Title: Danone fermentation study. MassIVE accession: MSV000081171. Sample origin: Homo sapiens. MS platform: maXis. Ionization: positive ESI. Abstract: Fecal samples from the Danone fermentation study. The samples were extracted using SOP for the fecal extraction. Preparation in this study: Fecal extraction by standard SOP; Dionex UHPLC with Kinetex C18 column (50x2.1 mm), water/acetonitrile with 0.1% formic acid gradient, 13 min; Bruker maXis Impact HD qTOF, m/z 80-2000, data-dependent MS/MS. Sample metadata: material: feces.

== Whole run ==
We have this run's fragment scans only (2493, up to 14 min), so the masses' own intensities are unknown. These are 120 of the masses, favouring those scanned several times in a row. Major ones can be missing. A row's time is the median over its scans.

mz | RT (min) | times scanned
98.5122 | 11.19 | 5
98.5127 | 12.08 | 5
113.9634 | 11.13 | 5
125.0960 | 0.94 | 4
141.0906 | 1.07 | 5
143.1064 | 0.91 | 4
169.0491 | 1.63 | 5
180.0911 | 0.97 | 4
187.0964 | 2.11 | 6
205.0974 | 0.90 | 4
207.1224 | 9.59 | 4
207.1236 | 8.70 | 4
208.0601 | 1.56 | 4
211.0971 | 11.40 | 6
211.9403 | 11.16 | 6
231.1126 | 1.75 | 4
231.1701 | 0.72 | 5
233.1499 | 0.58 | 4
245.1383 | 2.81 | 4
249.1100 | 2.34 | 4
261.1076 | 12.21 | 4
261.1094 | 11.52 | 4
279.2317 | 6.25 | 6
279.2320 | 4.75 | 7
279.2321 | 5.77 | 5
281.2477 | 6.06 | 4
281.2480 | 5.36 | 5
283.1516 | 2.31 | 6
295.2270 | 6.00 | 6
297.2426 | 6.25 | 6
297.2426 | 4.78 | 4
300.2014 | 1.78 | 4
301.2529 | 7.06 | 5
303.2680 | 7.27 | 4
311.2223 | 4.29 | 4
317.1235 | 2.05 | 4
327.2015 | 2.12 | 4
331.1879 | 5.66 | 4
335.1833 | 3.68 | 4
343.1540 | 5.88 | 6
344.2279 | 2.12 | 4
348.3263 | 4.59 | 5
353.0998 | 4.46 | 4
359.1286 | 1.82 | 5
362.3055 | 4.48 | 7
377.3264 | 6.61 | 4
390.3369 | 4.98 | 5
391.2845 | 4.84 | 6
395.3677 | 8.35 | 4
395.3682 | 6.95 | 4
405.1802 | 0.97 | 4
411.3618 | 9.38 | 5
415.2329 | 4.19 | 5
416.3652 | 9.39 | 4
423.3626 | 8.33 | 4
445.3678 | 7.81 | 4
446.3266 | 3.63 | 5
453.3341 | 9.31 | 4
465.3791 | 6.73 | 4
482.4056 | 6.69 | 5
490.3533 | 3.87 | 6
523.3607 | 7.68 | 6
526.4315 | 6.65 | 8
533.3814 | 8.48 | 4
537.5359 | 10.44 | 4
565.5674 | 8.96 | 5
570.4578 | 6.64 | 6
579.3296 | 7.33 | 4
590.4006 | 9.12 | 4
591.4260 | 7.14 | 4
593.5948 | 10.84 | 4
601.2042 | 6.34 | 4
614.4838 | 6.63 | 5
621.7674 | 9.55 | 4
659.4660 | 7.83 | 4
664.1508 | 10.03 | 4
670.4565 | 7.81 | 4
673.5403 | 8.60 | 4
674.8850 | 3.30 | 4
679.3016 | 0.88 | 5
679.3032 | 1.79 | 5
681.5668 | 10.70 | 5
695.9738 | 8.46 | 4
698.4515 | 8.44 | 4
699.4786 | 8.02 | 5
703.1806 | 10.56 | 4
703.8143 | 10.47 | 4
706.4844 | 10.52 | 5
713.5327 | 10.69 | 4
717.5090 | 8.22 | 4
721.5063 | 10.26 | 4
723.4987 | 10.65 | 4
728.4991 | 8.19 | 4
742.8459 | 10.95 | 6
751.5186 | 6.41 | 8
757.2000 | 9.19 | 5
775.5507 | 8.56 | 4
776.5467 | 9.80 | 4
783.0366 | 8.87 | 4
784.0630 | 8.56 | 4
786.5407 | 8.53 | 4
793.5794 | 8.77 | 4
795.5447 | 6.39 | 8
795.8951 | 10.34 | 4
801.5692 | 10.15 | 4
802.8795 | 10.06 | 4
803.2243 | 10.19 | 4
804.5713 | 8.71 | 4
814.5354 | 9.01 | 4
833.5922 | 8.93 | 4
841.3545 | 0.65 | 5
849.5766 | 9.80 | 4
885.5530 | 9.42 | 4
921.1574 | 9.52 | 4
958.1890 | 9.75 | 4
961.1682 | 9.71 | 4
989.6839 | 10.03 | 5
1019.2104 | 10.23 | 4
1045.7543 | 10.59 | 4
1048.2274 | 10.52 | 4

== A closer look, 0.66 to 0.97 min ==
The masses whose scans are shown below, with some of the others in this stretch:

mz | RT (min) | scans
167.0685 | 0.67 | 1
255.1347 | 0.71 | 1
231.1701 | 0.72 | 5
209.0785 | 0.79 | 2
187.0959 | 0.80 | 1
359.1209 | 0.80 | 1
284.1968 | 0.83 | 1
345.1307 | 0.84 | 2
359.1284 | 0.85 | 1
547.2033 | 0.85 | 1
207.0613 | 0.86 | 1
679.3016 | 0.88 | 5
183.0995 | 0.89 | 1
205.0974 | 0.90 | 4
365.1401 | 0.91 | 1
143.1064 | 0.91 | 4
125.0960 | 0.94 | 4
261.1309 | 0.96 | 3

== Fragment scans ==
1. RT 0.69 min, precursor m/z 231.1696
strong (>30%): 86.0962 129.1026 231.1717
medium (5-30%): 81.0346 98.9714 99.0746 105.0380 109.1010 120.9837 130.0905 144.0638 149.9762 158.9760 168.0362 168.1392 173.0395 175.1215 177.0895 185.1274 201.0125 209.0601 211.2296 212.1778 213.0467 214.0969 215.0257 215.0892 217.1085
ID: Precursor loses C2H6O to 185.1274. By mass alone: 109.1010 C8H13+, 86.0962 C5H12N+. Commonly read as 86.0962 (leucine or isoleucine immonium), though other structures fit.

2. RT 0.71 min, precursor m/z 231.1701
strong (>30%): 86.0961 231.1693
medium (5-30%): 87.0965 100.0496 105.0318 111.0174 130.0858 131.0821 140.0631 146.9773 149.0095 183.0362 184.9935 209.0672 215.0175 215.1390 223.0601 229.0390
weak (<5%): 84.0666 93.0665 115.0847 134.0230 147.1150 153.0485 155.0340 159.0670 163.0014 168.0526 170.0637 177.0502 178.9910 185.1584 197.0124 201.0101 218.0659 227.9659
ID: Ion C11H23N2O3+, likely [M+H]+ of C11H22N2O3; structure open. (p = 0.82). Class: Carboxylic acids and derivatives.
Annotated peaks: 86.0961: C5H12N+; 130.0858: C6H12NO2+; 131.0821: C5H11N2O2+; 215.1390: C10H19N2O3+ (CH4 lost); 231.1693: precursor

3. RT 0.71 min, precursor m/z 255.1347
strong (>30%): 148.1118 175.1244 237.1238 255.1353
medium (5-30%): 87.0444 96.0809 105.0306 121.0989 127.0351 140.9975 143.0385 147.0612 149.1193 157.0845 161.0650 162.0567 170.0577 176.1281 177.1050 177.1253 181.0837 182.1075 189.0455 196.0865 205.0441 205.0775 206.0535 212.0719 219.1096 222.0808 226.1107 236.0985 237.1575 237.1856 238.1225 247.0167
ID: Ion formula C12H19N2O4+; adduct and structure open. This scan alone may not settle the call.

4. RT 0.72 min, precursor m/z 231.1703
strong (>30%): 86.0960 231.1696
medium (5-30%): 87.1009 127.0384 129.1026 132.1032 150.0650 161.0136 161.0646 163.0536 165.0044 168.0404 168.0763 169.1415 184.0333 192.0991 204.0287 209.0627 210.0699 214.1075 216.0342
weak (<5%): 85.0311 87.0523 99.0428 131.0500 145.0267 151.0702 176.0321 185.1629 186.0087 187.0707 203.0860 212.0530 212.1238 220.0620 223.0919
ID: Ion C11H23N2O3+, likely [M+H]+ of C11H22N2O3; structure open. (p = 0.83).
Annotated peaks: 86.0960: C5H12N+; 127.0384: C6H7O3+; 129.1026: C6H13N2O+; 231.1696: precursor

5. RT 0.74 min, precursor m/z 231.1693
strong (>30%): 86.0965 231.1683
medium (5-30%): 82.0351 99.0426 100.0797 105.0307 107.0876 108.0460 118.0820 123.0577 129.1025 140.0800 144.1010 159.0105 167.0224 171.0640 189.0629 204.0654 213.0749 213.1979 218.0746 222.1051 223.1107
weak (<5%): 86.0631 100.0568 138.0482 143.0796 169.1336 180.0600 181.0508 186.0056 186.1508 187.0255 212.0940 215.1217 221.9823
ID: By mass alone: 129.1025 C6H13N2O+, 86.0965 C5H12N+. Commonly read as 86.0965 (leucine or isoleucine immonium), though other structures fit.

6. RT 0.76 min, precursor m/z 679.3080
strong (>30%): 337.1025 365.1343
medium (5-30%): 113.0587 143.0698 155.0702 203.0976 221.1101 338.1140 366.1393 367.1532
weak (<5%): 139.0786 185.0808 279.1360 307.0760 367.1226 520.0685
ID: By mass alone: 155.0702 C8H11O3+, 143.0698 C7H11O3+.

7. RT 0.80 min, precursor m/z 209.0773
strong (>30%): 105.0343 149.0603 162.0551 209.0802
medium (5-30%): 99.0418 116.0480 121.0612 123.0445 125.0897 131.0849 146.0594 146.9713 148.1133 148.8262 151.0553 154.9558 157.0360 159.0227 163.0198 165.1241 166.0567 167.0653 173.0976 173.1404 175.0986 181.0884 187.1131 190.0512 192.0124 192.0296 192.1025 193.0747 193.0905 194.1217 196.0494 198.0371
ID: No confident match or formula.

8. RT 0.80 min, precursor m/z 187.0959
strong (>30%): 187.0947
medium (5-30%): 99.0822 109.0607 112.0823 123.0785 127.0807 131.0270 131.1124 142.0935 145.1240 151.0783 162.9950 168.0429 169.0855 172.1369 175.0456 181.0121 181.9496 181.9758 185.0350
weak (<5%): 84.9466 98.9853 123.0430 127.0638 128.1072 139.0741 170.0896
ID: Ion formula probably C9H15O4+. This scan alone may not settle the call.

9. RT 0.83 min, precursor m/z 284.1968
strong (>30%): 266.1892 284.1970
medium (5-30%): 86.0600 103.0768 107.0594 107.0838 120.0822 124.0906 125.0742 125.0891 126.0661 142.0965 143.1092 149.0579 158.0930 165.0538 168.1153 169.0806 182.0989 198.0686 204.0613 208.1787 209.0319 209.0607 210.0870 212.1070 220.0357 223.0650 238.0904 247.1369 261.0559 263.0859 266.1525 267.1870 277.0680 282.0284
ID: By mass alone: 126.0661 C5H8N3O+, 86.0600 C4H8NO+.

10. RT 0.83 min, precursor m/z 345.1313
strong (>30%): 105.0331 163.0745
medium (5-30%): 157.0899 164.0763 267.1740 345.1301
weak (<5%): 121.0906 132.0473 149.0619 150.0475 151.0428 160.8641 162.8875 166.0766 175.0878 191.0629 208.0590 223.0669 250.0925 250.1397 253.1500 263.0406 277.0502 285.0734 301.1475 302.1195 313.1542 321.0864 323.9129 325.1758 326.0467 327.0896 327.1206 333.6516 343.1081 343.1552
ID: Ion formula probably C17H22NaO6+. This scan alone may not settle the call. (p = 0.77).
Annotated peaks: 105.0331: C7H5O+; 163.0745: C10H11O2+; 327.1206: C17H20NaO5+ (H2O lost); 345.1301: precursor

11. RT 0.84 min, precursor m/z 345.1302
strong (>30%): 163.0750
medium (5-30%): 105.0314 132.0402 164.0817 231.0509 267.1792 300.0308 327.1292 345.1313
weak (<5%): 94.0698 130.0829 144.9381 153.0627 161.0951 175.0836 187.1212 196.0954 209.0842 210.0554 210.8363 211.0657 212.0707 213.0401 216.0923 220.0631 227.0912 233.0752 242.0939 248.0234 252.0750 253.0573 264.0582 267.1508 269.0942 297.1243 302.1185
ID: Ion formula probably C17H22NaO6+. This scan alone may not settle the call. (p = 0.77).
Annotated peaks: 105.0314: C5H6NaO+; 163.0750: C10H11O2+; 345.1313: precursor

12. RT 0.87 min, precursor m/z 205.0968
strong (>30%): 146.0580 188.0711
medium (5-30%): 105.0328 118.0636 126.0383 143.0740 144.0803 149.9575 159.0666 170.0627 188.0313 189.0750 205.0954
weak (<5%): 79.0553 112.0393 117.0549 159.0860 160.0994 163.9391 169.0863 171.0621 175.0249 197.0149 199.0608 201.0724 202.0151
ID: Ion C11H13N2O2+, likely [M+H]+ of C11H12N2O2; structure open. This scan alone may not settle the call. (p = 0.85).
Possible structures for C11H12N2O2 [M+H]+ (probability): 23% Tryptophan, NC(Cc1c[nH]c2ccccc12)C(=O)O; 4% 2-(1H-indol-3-ylmethylamino)acetic acid, O=C(O)CNCc1c[nH]c2ccccc12; 73% something else
Annotated peaks: 105.0328: C7H5O+; 144.0803: C10H10N+ (CH3NO2 lost); 188.0711: C11H10NO2+ (NH3 lost); 205.0954: precursor

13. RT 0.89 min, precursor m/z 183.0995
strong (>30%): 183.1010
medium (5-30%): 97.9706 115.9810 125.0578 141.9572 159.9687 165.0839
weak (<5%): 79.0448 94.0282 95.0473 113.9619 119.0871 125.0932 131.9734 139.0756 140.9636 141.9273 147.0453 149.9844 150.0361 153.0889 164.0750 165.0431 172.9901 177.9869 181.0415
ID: Likely inorganic or metal-containing ion. This scan alone may not settle the call. (p = 0.76)

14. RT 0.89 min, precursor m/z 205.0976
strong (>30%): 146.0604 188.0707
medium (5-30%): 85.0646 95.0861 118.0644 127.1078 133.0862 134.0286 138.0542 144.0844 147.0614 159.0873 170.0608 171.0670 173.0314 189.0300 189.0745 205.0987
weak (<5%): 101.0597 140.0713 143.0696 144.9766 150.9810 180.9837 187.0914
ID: [M+H]+ of C11H12N2O2, probably Tryptophan, NC(Cc1c[nH]c2ccccc12)C(=O)O. (p = 0.81). Class: Indoles and derivatives.
Possible structures for C11H12N2O2 [M+H]+ (probability): 81% Tryptophan, NC(Cc1c[nH]c2ccccc12)C(=O)O; 19% something else
Annotated peaks: 85.0646: C5H9O+; 95.0861: C7H11+; 101.0597: C5H9O2+; 118.0644: C8H8N+ (C3H5NO2 lost); 138.0542: C7H8NO2+ (C4H5N lost); 146.0604: C9H8NO+ (C2H5NO lost); 171.0670: C11H9NO+•; 188.0707: C11H10NO2+ (NH3 lost); 205.0987: precursor

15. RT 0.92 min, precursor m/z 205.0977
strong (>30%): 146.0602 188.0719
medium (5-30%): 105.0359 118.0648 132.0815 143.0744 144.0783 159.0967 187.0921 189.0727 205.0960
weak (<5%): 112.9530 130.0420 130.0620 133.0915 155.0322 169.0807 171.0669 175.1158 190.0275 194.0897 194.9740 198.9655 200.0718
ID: Ion formula C11H13N2O2+; adduct and structure open. This scan alone may not settle the call.

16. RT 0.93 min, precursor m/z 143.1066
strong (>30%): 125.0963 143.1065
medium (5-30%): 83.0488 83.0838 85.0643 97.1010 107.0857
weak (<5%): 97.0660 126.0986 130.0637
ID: Ion C8H15O2+, likely [M+H]+ of C8H14O2; structure open. (p = 0.78).
Annotated peaks: 83.0488: C5H7O+ (C3H8O lost); 85.0643: C5H9O+ (C3H6O lost); 97.1010: C7H13+ (CH2O2 lost); 107.0857: C8H11+ (2 H2O lost); 125.0963: C8H13O+ (H2O lost); 143.1065: precursor

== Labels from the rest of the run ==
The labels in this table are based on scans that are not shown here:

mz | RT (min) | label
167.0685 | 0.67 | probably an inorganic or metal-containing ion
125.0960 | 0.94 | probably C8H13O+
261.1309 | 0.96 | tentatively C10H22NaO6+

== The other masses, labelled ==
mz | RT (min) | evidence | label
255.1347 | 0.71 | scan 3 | probably C12H19N2O4+
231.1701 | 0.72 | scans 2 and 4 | probably C11H22N2O3 [M+H]+
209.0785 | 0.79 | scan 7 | unknown
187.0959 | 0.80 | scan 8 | tentatively C9H15O4+
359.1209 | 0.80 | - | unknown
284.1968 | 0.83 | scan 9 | unknown
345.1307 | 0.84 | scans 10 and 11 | tentatively C17H22NaO6+
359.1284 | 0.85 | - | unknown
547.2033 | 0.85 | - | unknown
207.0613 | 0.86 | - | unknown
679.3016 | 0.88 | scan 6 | unknown
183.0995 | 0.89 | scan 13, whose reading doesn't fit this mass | unknown
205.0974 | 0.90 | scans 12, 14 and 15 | likely Tryptophan, C11H12N2O2 [M+H]+
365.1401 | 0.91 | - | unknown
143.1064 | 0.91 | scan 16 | probably C8H14O2 [M+H]+